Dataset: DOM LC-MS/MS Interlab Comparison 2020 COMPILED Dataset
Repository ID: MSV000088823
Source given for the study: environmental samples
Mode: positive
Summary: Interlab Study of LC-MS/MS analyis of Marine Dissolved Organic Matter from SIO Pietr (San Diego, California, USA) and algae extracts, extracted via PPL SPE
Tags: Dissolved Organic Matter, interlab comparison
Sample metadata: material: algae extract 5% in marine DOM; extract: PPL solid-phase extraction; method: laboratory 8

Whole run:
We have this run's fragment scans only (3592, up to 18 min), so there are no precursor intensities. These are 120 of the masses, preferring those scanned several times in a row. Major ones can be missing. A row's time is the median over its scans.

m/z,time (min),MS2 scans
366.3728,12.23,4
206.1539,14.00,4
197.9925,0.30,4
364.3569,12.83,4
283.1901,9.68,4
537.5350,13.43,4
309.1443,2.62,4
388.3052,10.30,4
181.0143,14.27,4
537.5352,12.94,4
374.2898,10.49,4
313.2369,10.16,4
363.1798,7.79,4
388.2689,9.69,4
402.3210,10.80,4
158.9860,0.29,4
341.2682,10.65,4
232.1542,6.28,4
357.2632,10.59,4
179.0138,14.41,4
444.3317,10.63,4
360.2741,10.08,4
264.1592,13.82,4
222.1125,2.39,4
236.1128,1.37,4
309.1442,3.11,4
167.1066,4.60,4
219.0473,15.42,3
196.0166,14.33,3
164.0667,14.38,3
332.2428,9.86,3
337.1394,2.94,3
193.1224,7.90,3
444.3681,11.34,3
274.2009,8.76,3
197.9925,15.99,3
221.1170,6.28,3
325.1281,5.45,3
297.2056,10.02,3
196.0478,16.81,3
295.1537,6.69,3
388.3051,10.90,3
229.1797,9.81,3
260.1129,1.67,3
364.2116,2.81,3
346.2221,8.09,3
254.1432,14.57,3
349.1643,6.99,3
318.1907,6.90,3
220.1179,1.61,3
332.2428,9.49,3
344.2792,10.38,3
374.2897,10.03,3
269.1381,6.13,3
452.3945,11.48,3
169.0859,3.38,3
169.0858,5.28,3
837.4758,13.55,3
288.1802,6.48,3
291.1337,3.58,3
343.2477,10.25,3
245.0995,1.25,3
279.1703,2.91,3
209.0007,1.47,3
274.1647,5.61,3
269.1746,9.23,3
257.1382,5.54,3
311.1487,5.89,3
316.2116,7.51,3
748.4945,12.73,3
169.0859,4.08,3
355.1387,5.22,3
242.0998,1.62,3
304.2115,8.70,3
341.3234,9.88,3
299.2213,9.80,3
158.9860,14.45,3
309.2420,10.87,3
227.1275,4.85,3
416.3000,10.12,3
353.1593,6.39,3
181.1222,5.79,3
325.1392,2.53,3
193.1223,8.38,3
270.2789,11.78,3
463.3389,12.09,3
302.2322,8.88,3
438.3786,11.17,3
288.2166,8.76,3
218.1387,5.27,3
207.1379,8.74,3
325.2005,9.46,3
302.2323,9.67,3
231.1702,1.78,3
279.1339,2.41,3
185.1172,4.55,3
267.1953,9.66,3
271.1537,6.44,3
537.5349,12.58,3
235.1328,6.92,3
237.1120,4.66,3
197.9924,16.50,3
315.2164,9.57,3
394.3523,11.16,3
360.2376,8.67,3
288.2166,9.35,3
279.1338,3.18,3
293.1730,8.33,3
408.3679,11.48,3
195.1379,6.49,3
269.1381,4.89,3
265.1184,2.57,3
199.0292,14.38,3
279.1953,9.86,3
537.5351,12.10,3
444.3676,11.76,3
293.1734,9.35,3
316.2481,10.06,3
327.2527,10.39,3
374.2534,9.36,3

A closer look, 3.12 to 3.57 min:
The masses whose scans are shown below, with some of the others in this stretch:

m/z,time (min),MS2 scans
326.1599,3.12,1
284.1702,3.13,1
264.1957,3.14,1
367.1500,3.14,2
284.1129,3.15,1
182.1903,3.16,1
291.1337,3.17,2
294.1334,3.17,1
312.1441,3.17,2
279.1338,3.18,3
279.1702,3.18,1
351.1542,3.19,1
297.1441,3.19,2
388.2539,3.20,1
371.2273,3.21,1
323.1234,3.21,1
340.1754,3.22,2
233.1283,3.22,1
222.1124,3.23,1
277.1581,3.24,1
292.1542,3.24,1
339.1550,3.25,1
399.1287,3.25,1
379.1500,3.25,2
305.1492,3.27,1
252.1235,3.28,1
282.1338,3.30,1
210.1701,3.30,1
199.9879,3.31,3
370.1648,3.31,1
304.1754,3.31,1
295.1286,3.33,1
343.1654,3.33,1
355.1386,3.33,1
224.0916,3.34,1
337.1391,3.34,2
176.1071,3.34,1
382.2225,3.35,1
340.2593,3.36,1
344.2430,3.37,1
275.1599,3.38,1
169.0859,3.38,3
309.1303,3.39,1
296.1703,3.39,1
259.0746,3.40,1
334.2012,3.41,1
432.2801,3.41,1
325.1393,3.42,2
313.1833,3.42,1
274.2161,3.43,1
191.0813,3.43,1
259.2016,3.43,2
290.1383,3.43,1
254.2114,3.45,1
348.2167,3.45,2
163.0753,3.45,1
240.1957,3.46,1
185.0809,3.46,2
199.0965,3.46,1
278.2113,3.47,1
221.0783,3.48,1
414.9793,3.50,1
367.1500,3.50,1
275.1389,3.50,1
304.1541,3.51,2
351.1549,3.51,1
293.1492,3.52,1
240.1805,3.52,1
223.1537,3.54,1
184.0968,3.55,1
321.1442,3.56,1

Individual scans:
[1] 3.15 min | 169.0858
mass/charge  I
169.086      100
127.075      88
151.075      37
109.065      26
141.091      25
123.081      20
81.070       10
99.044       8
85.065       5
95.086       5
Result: C9H13O3+; most likely C9H12O3 as [M+H]+. No structure assigned.
Structure candidates for C9H12O3 [M+H]+, most likely first:
3-methyl-4,7-dioxooct-2-enal, CC(=O)CCC(=O)C(C)=CC=O 0.06
3-acetyl-4-methylhex-3-ene-2,5-dione, CC(=O)C(C)=C(C(C)=O)C(C)=O 0.05
4-acetylhept-3-ene-2,6-dione, CC(=O)C=C(CC(C)=O)C(C)=O 0.04
CC(=O)C1=C(C)OC2OCCC12 0.04
none of these 0.81
Annotated peaks:
169.086 = precursor
151.075 = C9H11O2+
141.091 = C8H13O2+
127.075 = C7H11O2+
123.081 = C8H11O+
109.065 = C7H9O+
99.044 = C5H7O2+
95.086 = C7H11+
85.065 = C5H9O+
81.070 = C6H9+

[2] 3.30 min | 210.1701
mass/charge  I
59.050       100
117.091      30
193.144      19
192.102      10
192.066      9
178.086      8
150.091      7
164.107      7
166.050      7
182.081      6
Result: C9H24NO4+; most likely C9H20O4 as [M+NH4]+. No structure assigned. Class: Organooxygen compounds.
Annotated peaks:
193.144 = C9H21O4+
117.091 = C6H13O2+
59.050 = C3H7O+

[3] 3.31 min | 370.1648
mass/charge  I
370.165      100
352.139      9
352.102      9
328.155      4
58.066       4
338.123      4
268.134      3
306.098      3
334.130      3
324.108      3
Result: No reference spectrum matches. No confident formula. Neutral losses: C2H2O to 328.155.

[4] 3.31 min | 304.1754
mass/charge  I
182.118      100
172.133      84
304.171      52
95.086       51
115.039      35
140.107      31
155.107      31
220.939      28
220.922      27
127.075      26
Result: Composition C14H26NO6+; not identified further.
Annotated peaks:
182.118 = C10H16NO2+
172.133 = C9H18NO2+
155.107 = C9H15O2+
140.107 = C8H14NO+
127.075 = C7H11O2+
115.039 = C5H7O3+
95.086 = C7H11+

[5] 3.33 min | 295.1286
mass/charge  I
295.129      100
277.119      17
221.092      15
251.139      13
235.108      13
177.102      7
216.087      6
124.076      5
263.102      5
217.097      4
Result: Composition C14H19N2O5+; not identified further.
Annotated peaks:
295.129 = precursor
277.119 = C14H17N2O4+
263.102 = C13H15N2O4+
251.139 = C13H19N2O3+
235.108 = C12H15N2O3+
221.092 = C11H13N2O3+
217.097 = C12H13N2O2+
216.087 = C9H14NO5+
177.102 = C10H13N2O+
124.076 = C7H10NO+

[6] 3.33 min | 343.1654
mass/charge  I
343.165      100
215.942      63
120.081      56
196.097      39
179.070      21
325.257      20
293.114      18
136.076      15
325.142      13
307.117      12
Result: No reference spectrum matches. No confident formula. By mass alone: 136.076 C8H10NO+, 120.081 C8H10N+.

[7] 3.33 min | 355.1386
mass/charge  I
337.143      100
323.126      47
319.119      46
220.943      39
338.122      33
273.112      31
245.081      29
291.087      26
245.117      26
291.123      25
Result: C17H23O8+; most likely C17H22O8 as [M+H]+. No structure assigned.
Structure candidates for C17H22O8 [M+H]+, most likely first:
Fusarenon X, CC(=O)OC1C(O)C2OC3C=C(C)C(=O)C(O)C3(CO)C1(C)C21CO1 0.19
none of these 0.81
Annotated peaks:
319.119 = C17H19O6+
291.123 = C16H19O5+
291.087 = C15H15O6+
273.112 = C16H17O4+
245.117 = C15H17O3+
245.081 = C14H13O4+

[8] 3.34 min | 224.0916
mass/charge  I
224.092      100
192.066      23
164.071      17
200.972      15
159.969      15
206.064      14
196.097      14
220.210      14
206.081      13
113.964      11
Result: Composition C11H14NO4+; not identified further.

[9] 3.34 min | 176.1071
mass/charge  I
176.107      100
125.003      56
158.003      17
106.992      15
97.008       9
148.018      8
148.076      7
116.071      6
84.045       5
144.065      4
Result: Composition C11H14NO+; not identified further. A better scan would help confirm this.

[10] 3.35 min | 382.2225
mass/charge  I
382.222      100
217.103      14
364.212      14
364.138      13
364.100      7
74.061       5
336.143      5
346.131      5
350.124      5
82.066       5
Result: C20H32NO6+; most likely C20H31NO6 as [M+H]+. No structure assigned.

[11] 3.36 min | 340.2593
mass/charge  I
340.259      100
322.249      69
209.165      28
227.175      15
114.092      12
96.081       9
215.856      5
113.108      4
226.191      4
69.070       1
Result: Likely O=C1CCCCCNC(=O)CCCCCNC(=O)CCCCCN1 (C18H33N3O3, [M+H]+). Class: Lactams.
Structure candidates for C18H33N3O3 [M+H]+, most likely first:
O=C1CCCCCNC(=O)CCCCCNC(=O)CCCCCN1 0.75
none of these 0.25
Annotated peaks:
340.259 = precursor
322.249 = C18H32N3O2+
227.175 = C12H23N2O2+
226.191 = C12H24N3O+
209.165 = C12H21N2O+
114.092 = C6H12NO+
113.108 = C6H13N2+
96.081 = C6H10N+

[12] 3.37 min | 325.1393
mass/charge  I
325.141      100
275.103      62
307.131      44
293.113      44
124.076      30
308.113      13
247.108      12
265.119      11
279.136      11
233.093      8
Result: Composition C15H21N2O6+; not identified further.
Annotated peaks:
325.141 = precursor
308.113 = C15H18NO6+
293.113 = C14H17N2O5+
275.103 = C14H15N2O4+
265.119 = C13H17N2O4+
247.108 = C13H15N2O3+
233.093 = C12H13N2O3+
124.076 = C7H10NO+

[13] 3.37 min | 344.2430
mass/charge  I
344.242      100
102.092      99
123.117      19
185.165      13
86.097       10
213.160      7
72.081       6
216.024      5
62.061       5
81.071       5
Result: Ion formula probably C18H34NO5+.
Annotated peaks:
344.242 = precursor
123.117 = C9H15+
102.092 = C5H12NO+
86.097 = C5H12N+
81.071 = C6H9+
72.081 = C4H10N+
62.061 = C2H8NO+

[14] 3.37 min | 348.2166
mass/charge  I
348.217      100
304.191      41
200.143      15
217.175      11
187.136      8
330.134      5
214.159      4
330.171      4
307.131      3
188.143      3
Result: C20H30NO4+; most likely C20H29NO4 as [M+H]+. No structure assigned.
Annotated peaks:
348.217 = precursor
304.191 = C18H26NO3+
214.159 = C15H20N+
200.143 = C14H18N+
188.143 = C13H18N+
187.136 = C13H17N+•

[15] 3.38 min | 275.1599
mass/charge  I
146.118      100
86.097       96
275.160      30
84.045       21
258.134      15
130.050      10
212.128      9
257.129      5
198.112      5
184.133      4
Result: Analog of gamma-Glutamylleucine (CC(C)CC(NC(=O)CCC(N)C(=O)O)C(=O)O); mass difference +14.0157, +CH2. (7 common, 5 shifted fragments) Likely C12H22N2O5, observed as [M+H]+. Probably one more CH2 (methylated form or homolog); the site is not known.
Annotated peaks:
275.160 = precursor
258.134 = C12H20NO5+
212.128 = C11H18NO3+
198.112 = C10H16NO3+
184.133 = C10H18NO2+
146.118 = C7H16NO2+
130.050 = C5H8NO3+
86.097 = C5H12N+
84.045 = C4H6NO+

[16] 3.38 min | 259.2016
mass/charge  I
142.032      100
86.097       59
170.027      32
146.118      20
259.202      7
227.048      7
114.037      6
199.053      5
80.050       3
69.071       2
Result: C13H27N2O3+; most likely C13H26N2O3 as [M+H]+. No structure assigned. Some main peaks are unassigned, so the spectrum may be mixed.

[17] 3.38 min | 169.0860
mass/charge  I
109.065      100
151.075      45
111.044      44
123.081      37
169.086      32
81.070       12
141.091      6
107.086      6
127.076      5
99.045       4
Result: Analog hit: 3-hydroxy-4,6-nonadienoic acid | CCC=CC=CC(O)CC(=O)O | [M+H-H2O]+ | delta +15.9949 | +O. (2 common, 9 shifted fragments) Ion formula C9H13O3+. The link is tentative.
Annotated peaks:
169.086 = precursor
151.075 = C9H11O2+
127.076 = C7H11O2+
123.081 = C8H11O+
111.044 = C6H7O2+
109.065 = C7H9O+
107.086 = C8H11+
99.045 = C5H7O2+
81.070 = C6H9+

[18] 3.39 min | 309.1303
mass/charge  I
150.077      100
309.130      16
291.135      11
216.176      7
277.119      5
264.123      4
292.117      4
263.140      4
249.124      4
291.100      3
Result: C12H17N6O4+; most likely C12H16N6O4 as [M+H]+. No structure assigned. Class: Purine nucleosides.
Structure candidates for C12H16N6O4 [M+H]+, most likely first:
CNC(=O)C1OC(n2cnc3c(NC)ncnc32)C(O)C1O 0.27
none of these 0.73
Annotated peaks:
309.130 = precursor
150.077 = C6H8N5+

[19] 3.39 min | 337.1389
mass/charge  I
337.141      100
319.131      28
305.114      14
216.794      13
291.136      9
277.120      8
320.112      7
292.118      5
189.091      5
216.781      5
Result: C16H21N2O6+; most likely C16H20N2O6 as [M+H]+. No structure assigned.
Annotated peaks:
337.141 = precursor
305.114 = C15H17N2O5+
292.118 = C15H18NO5+
189.091 = C12H13O2+

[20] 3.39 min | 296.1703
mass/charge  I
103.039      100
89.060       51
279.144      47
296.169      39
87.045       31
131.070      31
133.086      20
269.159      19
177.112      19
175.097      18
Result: Tentatively 1,4,7,10,13,16-hexaoxacyclooctadecan-2-one, O=C1COCCOCCOCCOCCOCCO1 (C12H22O7, [M+NH4]+).
Structure candidates for C12H22O7 [M+NH4]+, most likely first:
1,4,7,10,13,16-hexaoxacyclooctadecan-2-one, O=C1COCCOCCOCCOCCOCCO1 0.64
none of these 0.36
Annotated peaks:
296.169 = precursor
279.144 = C12H23O7+
269.159 = C11H25O7+
177.112 = C8H17O4+
175.097 = C8H15O4+
133.086 = C6H13O3+
131.070 = C6H11O3+
103.039 = C4H7O3+
89.060 = C4H9O2+
87.045 = C4H7O2+

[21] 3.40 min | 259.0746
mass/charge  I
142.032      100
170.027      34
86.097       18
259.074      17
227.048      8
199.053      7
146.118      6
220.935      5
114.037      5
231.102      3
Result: C10H15N2O4S+; most likely C10H14N2O4S as [M+H]+. No structure assigned. Class: Carboxylic acids and derivatives.
Annotated peaks:
259.074 = precursor
227.048 = C9H11N2O3S+
199.053 = C8H11N2O2S+
170.027 = C7H8NO2S+
142.032 = C6H8NOS+
114.037 = C5H8NS+
86.097 = C5H12N+

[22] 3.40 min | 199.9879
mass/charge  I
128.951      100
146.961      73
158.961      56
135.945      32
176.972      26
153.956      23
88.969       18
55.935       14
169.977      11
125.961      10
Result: Likely inorganic or metal-containing ion.

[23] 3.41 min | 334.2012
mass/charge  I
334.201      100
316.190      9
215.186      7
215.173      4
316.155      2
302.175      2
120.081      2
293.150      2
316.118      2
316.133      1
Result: C19H28NO4+; most likely C19H27NO4 as [M+H]+. No structure assigned.

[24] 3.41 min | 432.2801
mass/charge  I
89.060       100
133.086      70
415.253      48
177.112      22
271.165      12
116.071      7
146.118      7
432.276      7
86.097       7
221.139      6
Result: Likely Nonaethylene glycol, OCCOCCOCCOCCOCCOCCOCCOCCOCCO (C18H38O10, [M+NH4]+). Class: Organooxygen compounds.
Structure candidates for C18H38O10 [M+NH4]+, most likely first:
Nonaethylene glycol, OCCOCCOCCOCCOCCOCCOCCOCCOCCO 0.85
none of these 0.15
Annotated peaks:
432.276 = precursor
415.253 = C18H39O10+
221.139 = C10H21O5+ (piece *CCOCCOCCOCCOCCO)
177.112 = C8H17O4+ (piece *CCOCCOCCOCCO)
133.086 = C6H13O3+ (piece *CCOCCOCCO)
89.060 = C4H9O2+ (piece *CCOCCO)

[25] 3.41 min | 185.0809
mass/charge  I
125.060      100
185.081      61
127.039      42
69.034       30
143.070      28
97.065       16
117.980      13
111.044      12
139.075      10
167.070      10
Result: C9H13O4+; most likely C9H12O4 as [M+H]+. No structure assigned.
Annotated peaks:
185.081 = precursor
167.070 = C9H11O3+
143.070 = C7H11O3+
139.075 = C8H11O2+
127.039 = C6H7O3+
125.060 = C7H9O2+
111.044 = C6H7O2+
97.065 = C6H9O+
69.034 = C4H5O+

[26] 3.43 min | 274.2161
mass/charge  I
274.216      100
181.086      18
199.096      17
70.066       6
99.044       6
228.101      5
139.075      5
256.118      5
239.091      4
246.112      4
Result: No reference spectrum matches. No confident formula. By mass alone: 70.066 C4H8N+.

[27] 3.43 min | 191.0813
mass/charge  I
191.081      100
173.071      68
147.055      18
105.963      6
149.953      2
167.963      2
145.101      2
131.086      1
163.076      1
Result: C10H11N2O2+; most likely C10H10N2O2 as [M+H]+. No structure assigned.
Structure candidates for C10H10N2O2 [M+H]+, most likely first:
2-[(1S)-1-hydroxyethyl]-1H-quinazolin-4-one, CC(O)c1nc(O)c2ccccc2n1 0.13
O=c1[nH]c2cccc3c2n1CCC3O 0.06
2-hydroxy-2,3-dihydro-1H-pyrazolo[1,2-a]indazol-5-one, O=c1c2ccccc2n2n1CC(O)C2 0.04
none of these 0.77
Annotated peaks:
191.081 = precursor
173.071 = C10H9N2O+
147.055 = C8H7N2O+

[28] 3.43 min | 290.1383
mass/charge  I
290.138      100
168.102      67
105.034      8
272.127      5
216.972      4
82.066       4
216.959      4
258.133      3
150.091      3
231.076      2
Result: Level 3: C16H19NO4 | [M+H]+ | Benzoylecgonine or isomer | CN1C2CCC1C(C(=O)O)C(OC(=O)c1ccccc1)C2. Compound class: Benzene and substituted derivatives.
Annotated peaks:
290.138 = precursor
168.102 = C9H14NO2+
150.091 = C9H12NO+
105.034 = C7H5O+
82.066 = C5H8N+

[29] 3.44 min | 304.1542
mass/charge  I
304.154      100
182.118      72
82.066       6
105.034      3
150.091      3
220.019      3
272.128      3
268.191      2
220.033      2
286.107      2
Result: Putatively Cocaine (C17H21NO4, [M+H]+): c1ccccc1C(=O)OC1CC2CCC(C1C(=O)OC)N2C. (Benzenoids / Benzene and substituted derivatives).
Annotated peaks:
304.154 = precursor
182.118 = C10H16NO2+ (piece *C1CC2CCC(C1C(=O)OC)N2C)
150.091 = C9H12NO+
105.034 = C7H5O+ benzoyl
82.066 = C5H8N+

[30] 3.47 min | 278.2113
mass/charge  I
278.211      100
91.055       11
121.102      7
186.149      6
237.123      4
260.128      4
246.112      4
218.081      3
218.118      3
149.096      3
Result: Composition C17H28NO2+; not identified further.
Structure candidates, most likely first:
C[N+](C)(CCCCCCCC(=O)O)Cc1ccccc1 as [M]+ (in silico) 0.12
10-(benzylamino)decanoic acid, O=C(O)CCCCCCCCCNCc1ccccc1 as [M+H]+ 0.03
none of these 0.85
Annotated peaks:
278.211 = precursor
186.149 = C10H20NO2+
149.096 = C10H13O+
121.102 = C9H13+
91.055 = C7H7+

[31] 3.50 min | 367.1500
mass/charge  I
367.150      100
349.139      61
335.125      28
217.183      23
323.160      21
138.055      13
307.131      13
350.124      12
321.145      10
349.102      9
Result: Ion formula probably C17H23N2O7+.
Annotated peaks:
367.150 = precursor
350.124 = C17H20NO7+
349.139 = C17H21N2O6+
335.125 = C16H19N2O6+
323.160 = C16H23N2O5+
321.145 = C16H21N2O5+
138.055 = C7H8NO2+

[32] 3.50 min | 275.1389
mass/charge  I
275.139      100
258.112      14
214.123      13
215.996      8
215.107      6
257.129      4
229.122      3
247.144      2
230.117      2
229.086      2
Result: Composition C15H19N2O3+; not identified further.
Annotated peaks:
275.139 = precursor
258.112 = C15H16NO3+
257.129 = C15H17N2O2+
247.144 = C14H19N2O2+
230.117 = C14H16NO2+
229.086 = C14H13O3+
215.107 = C14H15O2+
214.123 = C14H16NO+

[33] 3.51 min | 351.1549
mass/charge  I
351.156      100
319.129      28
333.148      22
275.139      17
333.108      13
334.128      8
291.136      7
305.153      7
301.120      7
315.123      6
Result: Composition C17H23N2O6+; not identified further.
Annotated peaks:
351.156 = precursor
334.128 = C17H20NO6+
319.129 = C16H19N2O5+
301.120 = C16H17N2O4+
275.139 = C15H19N2O3+

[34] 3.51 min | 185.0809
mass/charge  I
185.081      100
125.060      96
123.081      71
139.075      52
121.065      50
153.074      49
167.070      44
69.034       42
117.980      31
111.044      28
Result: C9H13O4+; most likely C9H12O4 as [M+H]+. No structure assigned.
Annotated peaks:
185.081 = precursor
167.070 = C9H11O3+
139.075 = C8H11O2+
125.060 = C7H9O2+
123.081 = C8H11O+
121.065 = C8H9O+
111.044 = C6H7O2+
69.034 = C4H5O+

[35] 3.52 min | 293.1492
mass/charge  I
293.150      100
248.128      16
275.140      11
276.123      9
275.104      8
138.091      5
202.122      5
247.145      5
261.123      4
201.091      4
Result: Composition C15H21N2O4+; not identified further.
Annotated peaks:
293.150 = precursor
276.123 = C15H18NO4+
275.140 = C15H19N2O3+
248.128 = C14H18NO3+
247.145 = C14H19N2O2+
202.122 = C13H16NO+
201.091 = C13H13O2+
138.091 = C8H12NO+

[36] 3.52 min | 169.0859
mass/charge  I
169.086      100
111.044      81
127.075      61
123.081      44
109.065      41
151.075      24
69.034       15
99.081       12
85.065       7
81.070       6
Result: Composition C9H13O3+; not identified further.
Annotated peaks:
169.086 = precursor
151.075 = C9H11O2+
127.075 = C7H11O2+
123.081 = C8H11O+
111.044 = C6H7O2+
109.065 = C7H9O+
99.081 = C6H11O+
85.065 = C5H9O+
81.070 = C6H9+
69.034 = C4H5O+

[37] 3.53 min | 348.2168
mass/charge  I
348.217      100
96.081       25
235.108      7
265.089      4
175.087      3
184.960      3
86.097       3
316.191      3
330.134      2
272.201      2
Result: Composition C20H30NO4+; not identified further.
Annotated peaks:
348.217 = precursor
316.191 = C19H26NO3+
272.201 = C18H26NO+
96.081 = C6H10N+
86.097 = C5H12N+

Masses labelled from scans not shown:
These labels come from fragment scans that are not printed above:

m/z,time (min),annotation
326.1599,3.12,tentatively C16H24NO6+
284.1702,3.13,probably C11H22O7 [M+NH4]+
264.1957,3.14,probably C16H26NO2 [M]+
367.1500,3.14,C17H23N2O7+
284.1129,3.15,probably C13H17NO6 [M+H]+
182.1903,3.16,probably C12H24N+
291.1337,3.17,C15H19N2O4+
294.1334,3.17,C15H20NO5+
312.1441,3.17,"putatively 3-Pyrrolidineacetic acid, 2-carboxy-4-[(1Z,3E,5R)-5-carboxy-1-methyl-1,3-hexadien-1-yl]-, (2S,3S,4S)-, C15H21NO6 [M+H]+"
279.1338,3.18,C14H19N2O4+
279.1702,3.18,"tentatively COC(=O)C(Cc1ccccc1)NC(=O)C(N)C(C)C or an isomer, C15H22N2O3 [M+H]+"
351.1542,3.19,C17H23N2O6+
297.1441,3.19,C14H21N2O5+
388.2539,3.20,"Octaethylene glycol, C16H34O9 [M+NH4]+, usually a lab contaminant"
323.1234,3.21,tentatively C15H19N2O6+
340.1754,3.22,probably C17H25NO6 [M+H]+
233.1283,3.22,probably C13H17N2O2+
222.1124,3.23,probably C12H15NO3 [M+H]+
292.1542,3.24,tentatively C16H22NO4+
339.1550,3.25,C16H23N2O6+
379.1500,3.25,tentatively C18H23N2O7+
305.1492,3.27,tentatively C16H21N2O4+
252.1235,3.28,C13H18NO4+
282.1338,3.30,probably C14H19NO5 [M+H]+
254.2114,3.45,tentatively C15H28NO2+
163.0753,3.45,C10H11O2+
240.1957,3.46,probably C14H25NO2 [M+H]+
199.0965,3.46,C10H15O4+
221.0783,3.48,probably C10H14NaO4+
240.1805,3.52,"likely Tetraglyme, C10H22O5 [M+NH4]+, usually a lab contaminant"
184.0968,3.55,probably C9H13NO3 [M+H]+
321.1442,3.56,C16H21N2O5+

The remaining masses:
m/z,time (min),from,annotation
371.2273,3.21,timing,"probably [M+H]+ of the molecule that gives 388.2539 (Octaethylene glycol), usually a lab contaminant"
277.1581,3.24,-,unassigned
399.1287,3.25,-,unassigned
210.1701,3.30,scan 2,probably C9H20O4 [M+NH4]+
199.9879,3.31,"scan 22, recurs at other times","probably an inorganic or metal-containing ion (perhaps background, or a peak's tail)"
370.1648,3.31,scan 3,unassigned
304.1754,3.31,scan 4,C14H26NO6+
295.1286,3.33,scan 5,C14H19N2O5+
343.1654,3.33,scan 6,unassigned
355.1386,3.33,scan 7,probably C17H22O8 [M+H]+
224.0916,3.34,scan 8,probably C11H14NO4+
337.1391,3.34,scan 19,probably C16H20N2O6 [M+H]+
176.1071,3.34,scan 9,probably C11H14NO+
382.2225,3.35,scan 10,probably C20H31NO6 [M+H]+
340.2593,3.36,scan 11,"likely O=C1CCCCCNC(=O)CCCCCNC(=O)CCCCCN1, C18H33N3O3 [M+H]+, usually a lab contaminant"
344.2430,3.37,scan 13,tentatively C18H34NO5+
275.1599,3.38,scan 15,probably C12H22N2O5 [M+H]+
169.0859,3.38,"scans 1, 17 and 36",probably C9H12O3 [M+H]+
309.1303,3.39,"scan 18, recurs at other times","probably C12H16N6O4 [M+H]+ (perhaps background, or a peak's tail)"
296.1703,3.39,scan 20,"tentatively 1,4,7,10,13,16-hexaoxacyclooctadecan-2-one, C12H22O7 [M+NH4]+, usually a lab contaminant"
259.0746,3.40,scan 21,probably C10H14N2O4S [M+H]+
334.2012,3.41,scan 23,probably C19H27NO4 [M+H]+
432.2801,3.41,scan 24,"likely Nonaethylene glycol, C18H38O10 [M+NH4]+, usually a lab contaminant"
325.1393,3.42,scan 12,C15H21N2O6+
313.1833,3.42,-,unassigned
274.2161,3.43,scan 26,unassigned
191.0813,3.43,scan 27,probably C10H10N2O2 [M+H]+
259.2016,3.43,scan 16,probably C13H26N2O3 [M+H]+ (the spectrum may be mixed)
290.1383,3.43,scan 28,"tentatively Benzoylecgonine or an isomer, C16H19NO4 [M+H]+"
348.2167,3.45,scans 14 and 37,probably C20H29NO4 [M+H]+
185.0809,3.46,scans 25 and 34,probably C9H12O4 [M+H]+
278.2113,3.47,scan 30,C17H28NO2+
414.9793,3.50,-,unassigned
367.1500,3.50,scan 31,tentatively C17H23N2O7+
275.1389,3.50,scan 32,C15H19N2O3+
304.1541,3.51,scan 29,"putatively Cocaine, C17H21NO4 [M+H]+"
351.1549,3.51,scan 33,C17H23N2O6+
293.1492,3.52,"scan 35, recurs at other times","C15H21N2O4+ (perhaps background, or a peak's tail)"
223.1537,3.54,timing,"probably [M+H]+ of the molecule that gives 240.1805 (likely Tetraglyme), usually a lab contaminant"

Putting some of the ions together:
- At 3.20 min, 2 masses probably come from one molecule, Octaethylene glycol (C16H34O9), usually a lab contaminant: 388.2539 [M+NH4]+ and 371.2273 [M+H]+.
- At 3.52 min, 2 masses probably come from one molecule, likely Tetraglyme (C10H22O5), usually a lab contaminant: 240.1805 [M+NH4]+ and 223.1537 [M+H]+.